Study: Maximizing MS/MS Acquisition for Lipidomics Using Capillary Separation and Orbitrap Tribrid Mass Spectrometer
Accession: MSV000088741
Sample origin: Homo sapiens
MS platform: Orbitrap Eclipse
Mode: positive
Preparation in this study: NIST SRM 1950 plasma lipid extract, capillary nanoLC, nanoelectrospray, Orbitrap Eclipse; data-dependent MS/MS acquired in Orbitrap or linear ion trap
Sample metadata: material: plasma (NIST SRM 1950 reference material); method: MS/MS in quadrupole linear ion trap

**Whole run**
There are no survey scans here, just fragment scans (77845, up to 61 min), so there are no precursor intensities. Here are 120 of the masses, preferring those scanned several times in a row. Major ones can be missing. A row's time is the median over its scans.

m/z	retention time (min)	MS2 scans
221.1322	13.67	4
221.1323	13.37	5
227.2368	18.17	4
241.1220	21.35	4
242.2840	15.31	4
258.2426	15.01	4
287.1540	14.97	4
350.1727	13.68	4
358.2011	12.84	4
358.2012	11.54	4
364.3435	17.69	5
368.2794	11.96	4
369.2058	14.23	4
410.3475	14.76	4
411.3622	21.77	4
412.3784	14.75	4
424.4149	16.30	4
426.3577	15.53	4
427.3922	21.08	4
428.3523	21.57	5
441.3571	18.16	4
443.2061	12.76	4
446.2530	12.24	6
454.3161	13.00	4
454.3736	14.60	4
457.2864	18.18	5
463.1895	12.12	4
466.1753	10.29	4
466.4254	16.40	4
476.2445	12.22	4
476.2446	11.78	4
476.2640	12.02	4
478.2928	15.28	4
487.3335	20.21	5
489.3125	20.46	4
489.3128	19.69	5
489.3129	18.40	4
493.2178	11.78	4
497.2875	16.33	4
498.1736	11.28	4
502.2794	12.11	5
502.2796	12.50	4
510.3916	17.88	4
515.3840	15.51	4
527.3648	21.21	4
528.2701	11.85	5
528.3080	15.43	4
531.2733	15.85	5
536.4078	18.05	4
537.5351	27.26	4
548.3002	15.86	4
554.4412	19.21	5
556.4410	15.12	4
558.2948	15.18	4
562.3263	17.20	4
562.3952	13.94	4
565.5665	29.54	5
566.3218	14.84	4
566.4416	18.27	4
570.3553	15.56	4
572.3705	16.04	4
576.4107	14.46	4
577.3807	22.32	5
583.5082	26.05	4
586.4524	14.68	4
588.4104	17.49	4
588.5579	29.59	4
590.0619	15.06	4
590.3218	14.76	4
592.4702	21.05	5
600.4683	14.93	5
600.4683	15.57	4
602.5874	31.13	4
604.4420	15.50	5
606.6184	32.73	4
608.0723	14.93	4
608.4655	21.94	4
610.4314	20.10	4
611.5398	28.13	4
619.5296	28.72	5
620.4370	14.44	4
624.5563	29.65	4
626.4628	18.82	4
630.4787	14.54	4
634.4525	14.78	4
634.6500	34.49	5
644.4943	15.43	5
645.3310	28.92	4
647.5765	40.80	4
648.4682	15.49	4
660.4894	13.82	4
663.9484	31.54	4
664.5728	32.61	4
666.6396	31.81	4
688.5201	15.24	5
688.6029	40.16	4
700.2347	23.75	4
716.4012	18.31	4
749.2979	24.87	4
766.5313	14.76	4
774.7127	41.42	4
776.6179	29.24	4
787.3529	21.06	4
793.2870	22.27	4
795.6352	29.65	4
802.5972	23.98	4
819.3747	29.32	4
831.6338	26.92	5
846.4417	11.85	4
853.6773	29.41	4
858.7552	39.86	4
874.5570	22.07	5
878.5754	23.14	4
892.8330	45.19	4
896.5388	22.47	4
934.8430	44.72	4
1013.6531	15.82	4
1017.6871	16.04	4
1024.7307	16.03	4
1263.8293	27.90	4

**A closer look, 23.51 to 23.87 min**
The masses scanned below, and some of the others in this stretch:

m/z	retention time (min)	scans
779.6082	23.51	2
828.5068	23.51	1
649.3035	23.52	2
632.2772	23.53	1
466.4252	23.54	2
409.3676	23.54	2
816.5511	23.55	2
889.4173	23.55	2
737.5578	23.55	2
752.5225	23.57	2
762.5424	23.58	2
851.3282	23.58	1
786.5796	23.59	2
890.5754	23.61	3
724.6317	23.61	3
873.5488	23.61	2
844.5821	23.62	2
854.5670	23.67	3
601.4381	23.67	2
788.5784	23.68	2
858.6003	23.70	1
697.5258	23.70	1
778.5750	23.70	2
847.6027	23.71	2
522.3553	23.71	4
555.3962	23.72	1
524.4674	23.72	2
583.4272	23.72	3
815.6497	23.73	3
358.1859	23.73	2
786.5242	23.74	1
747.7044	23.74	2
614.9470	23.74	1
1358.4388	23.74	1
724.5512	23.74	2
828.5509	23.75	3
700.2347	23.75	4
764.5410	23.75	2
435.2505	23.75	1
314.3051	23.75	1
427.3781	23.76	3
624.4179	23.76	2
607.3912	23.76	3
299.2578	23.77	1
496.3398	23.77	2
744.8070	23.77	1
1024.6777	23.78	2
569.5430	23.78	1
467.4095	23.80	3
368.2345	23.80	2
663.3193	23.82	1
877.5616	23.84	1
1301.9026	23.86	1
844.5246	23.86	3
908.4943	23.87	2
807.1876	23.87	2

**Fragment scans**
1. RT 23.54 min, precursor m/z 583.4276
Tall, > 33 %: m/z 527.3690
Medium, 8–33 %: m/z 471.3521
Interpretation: Best ion formula, uncertain: C37H60O3P+. A better scan would help confirm this.

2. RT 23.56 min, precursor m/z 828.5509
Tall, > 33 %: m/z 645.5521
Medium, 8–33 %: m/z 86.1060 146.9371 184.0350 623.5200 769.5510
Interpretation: Best ion formula, uncertain: C46H80NNaO8P+. A better scan would help confirm this.

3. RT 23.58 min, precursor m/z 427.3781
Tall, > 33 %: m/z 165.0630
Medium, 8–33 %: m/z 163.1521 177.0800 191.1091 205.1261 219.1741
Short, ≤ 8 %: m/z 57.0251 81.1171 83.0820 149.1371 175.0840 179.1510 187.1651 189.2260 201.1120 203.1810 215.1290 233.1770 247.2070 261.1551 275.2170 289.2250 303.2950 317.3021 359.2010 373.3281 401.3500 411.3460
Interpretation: Best ion formula, uncertain: C26H51O4+. A better scan would help confirm this. Some main peaks are unassigned, so the spectrum may be mixed.

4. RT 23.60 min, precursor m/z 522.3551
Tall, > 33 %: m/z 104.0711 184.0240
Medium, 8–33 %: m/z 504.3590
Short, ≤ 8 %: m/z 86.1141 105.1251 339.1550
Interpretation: Best ion formula, uncertain: C26H53NO7P+. A better scan would help confirm this.

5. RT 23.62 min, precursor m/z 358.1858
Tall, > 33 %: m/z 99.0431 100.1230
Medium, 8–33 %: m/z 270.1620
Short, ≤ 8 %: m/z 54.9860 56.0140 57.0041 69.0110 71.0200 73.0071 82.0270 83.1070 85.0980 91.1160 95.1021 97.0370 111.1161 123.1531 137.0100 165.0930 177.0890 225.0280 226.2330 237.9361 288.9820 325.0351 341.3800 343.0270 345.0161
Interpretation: Best ion formula, uncertain: C17H28NO7+. Estimated probability 0.79.
Assigned peaks:
m/z 99.0431 C5H7O2+
Chance of each structure for C17H24O7 [M+NH4]+:
CC(=O)OC1C=C(CO)C(=O)C(OC(=O)C(C)=CCO)C1C(C)C 0.10
none of these 0.90

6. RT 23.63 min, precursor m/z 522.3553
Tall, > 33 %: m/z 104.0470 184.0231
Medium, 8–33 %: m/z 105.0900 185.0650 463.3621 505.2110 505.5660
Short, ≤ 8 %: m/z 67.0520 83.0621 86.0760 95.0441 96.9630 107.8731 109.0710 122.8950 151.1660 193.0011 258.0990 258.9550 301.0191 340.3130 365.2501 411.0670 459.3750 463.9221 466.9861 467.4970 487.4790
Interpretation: Best ion formula, uncertain: C26H53NO7P+.

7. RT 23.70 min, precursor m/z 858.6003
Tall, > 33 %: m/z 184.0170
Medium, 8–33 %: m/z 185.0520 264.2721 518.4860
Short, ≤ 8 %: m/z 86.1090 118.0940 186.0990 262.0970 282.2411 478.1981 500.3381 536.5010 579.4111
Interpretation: Best ion formula, uncertain: C50H85NO8P+.

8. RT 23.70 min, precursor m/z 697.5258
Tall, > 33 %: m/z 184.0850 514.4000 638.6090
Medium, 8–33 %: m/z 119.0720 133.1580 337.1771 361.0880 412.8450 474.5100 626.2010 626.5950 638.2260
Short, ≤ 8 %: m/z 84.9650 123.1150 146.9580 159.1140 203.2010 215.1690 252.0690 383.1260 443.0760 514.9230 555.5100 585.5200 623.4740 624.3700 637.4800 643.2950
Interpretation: Tentatively the lipid SM 32:1;O2 (C37H75N2O6P, [M+Na]+). Another ion of the same compound would help confirm this. Estimated probability 0.52.
Assigned peaks:
m/z 146.9580 C2N2O4P+
m/z 623.4740 C35H69NaO5P+ (loss of C2H6N2O)

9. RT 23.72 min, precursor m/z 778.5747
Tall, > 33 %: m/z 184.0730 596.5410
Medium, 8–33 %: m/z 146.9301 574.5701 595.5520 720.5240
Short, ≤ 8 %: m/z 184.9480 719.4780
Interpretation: Best ion formula, uncertain: C45H81NO7P+. Estimated probability 0.79. Likely class: Glycerophospholipids.
Assigned peaks:
m/z 184.0730 C5H15NO4P+

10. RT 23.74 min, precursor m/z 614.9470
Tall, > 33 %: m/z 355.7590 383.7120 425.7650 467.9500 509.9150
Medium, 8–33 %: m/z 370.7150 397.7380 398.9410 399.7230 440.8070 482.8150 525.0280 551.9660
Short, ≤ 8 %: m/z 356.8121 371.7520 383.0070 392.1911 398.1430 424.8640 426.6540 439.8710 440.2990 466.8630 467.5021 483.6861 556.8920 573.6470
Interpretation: Likely inorganic or metal-containing ion. Estimated probability 0.65.

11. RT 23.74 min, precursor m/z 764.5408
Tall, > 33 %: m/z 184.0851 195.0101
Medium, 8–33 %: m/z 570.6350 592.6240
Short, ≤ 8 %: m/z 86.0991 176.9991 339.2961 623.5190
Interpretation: Best ion formula, uncertain: C40H79NO10P+. A better scan would help confirm this. Some main peaks are unassigned, so the spectrum may be mixed.

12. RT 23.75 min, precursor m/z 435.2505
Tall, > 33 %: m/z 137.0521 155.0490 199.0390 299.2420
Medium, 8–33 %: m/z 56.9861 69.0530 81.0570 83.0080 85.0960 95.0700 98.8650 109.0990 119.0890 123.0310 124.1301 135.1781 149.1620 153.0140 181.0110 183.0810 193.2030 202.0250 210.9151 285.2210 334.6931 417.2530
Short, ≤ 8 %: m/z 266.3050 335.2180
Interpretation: Best ion formula, uncertain: C26H36NaO4+.

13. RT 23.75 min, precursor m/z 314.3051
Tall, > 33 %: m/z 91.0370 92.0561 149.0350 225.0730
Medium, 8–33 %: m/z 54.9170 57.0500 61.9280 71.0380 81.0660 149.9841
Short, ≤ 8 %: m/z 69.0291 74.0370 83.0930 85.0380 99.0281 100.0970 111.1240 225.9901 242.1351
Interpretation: Best ion formula, uncertain: C19H40NO2+. Some main peaks are unassigned, so the spectrum may be mixed.

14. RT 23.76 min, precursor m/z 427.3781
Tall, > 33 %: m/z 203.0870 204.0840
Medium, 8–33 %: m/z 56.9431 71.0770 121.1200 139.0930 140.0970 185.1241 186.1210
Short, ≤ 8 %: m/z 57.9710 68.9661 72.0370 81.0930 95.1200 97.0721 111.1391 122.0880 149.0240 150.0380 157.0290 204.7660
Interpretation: Ion formula C26H51O4+; adduct and structure open. A better scan would help confirm this. Some main peaks are unassigned, so the spectrum may be mixed.

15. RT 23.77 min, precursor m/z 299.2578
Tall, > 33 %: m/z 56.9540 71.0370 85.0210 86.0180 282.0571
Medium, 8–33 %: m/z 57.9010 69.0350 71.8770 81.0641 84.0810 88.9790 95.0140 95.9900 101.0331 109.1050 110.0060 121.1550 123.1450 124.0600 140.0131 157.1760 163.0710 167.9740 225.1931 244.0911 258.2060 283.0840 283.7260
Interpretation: Best ion formula, uncertain: C18H35O3+. Some main peaks are unassigned, so the spectrum may be mixed.

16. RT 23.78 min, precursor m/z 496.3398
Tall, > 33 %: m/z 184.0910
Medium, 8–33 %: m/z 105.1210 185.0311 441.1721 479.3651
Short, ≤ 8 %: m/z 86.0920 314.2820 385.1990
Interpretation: Best ion formula, uncertain: C24H51NO7P+. Some main peaks are unassigned, so the spectrum may be mixed.

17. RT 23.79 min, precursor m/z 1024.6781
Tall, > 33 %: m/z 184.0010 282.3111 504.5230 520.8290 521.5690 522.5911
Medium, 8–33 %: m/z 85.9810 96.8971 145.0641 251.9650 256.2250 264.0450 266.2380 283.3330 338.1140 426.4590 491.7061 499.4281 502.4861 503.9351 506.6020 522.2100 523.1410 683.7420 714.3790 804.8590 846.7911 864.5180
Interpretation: Best ion formula, uncertain: C52H98NO18+. A better scan would help confirm this. Some main peaks are unassigned, so the spectrum may be mixed.

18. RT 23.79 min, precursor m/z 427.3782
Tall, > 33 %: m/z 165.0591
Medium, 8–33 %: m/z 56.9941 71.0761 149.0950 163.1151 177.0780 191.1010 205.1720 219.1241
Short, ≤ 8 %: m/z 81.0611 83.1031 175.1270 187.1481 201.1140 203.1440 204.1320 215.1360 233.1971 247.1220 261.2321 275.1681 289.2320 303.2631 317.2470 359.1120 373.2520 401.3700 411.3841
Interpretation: Ion formula C26H51O4+; adduct and structure open. A better scan would help confirm this. Some main peaks are unassigned, so the spectrum may be mixed.

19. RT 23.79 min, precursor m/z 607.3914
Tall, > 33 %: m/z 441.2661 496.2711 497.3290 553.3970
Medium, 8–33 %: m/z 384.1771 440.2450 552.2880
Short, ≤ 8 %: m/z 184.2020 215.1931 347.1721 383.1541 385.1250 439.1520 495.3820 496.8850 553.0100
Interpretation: Best ion formula, uncertain: C38H56O4P+. A better scan would help confirm this.

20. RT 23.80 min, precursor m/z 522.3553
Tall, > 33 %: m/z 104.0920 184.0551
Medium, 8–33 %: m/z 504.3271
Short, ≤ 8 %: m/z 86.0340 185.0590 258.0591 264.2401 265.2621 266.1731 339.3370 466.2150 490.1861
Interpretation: Ion formula C26H53NO7P+; adduct and structure open. A better scan would help confirm this.

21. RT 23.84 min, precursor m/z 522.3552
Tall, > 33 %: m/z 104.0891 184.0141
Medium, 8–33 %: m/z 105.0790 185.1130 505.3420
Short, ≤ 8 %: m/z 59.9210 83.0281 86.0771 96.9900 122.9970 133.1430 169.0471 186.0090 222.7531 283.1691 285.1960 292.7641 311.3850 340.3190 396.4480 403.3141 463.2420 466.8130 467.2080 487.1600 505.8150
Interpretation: Best ion formula, uncertain: C26H53NO7P+.

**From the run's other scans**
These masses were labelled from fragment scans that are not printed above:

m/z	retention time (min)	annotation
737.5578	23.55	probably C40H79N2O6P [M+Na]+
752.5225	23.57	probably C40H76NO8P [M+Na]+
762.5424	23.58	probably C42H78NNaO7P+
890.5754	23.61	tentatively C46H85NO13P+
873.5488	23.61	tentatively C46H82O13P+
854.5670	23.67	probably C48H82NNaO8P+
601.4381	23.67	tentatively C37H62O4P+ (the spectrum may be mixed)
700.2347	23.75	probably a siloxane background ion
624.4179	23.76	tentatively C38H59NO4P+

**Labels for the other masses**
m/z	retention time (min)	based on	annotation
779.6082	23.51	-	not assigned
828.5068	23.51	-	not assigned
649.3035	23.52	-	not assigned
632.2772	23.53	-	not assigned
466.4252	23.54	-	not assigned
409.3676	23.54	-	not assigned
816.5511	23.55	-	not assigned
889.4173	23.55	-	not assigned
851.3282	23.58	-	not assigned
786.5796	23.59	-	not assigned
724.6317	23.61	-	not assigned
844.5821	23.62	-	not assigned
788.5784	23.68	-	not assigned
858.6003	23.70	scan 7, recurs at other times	tentatively C50H85NO8P+ (perhaps background, or a peak's tail)
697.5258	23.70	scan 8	tentatively SM 32:1;O2, C37H75N2O6P [M+Na]+
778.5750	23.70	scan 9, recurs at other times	tentatively C45H81NO7P+ (perhaps background, or a peak's tail)
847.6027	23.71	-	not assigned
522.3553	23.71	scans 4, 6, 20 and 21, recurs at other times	tentatively C26H53NO7P+ (perhaps background, or a peak's tail)
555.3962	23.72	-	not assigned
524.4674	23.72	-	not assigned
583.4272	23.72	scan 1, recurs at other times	tentatively C37H60O3P+ (perhaps background, or a peak's tail)
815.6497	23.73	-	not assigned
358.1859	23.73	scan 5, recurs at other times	tentatively C17H28NO7+ (perhaps background, or a peak's tail)
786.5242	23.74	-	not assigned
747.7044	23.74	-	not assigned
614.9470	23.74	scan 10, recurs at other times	probably an inorganic or metal-containing ion (perhaps background, or a peak's tail)
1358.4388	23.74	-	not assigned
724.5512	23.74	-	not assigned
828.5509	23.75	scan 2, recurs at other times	tentatively C46H80NNaO8P+ (perhaps background, or a peak's tail)
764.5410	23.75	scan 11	tentatively C40H79NO10P+ (the spectrum may be mixed)
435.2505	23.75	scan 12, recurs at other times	tentatively C26H36NaO4+ (perhaps background, or a peak's tail)
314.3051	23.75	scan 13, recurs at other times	tentatively C19H40NO2+ (the spectrum may be mixed) (perhaps background, or a peak's tail)
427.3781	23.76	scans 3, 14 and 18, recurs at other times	tentatively C26H51O4+ (the spectrum may be mixed) (perhaps background, or a peak's tail)
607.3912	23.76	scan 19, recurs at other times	tentatively C38H56O4P+ (perhaps background, or a peak's tail)
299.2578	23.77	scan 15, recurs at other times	tentatively C18H35O3+ (the spectrum may be mixed) (perhaps background, or a peak's tail)
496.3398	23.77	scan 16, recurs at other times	tentatively C24H51NO7P+ (the spectrum may be mixed) (perhaps background, or a peak's tail)
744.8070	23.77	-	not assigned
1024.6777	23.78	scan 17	tentatively C52H98NO18+ (the spectrum may be mixed)
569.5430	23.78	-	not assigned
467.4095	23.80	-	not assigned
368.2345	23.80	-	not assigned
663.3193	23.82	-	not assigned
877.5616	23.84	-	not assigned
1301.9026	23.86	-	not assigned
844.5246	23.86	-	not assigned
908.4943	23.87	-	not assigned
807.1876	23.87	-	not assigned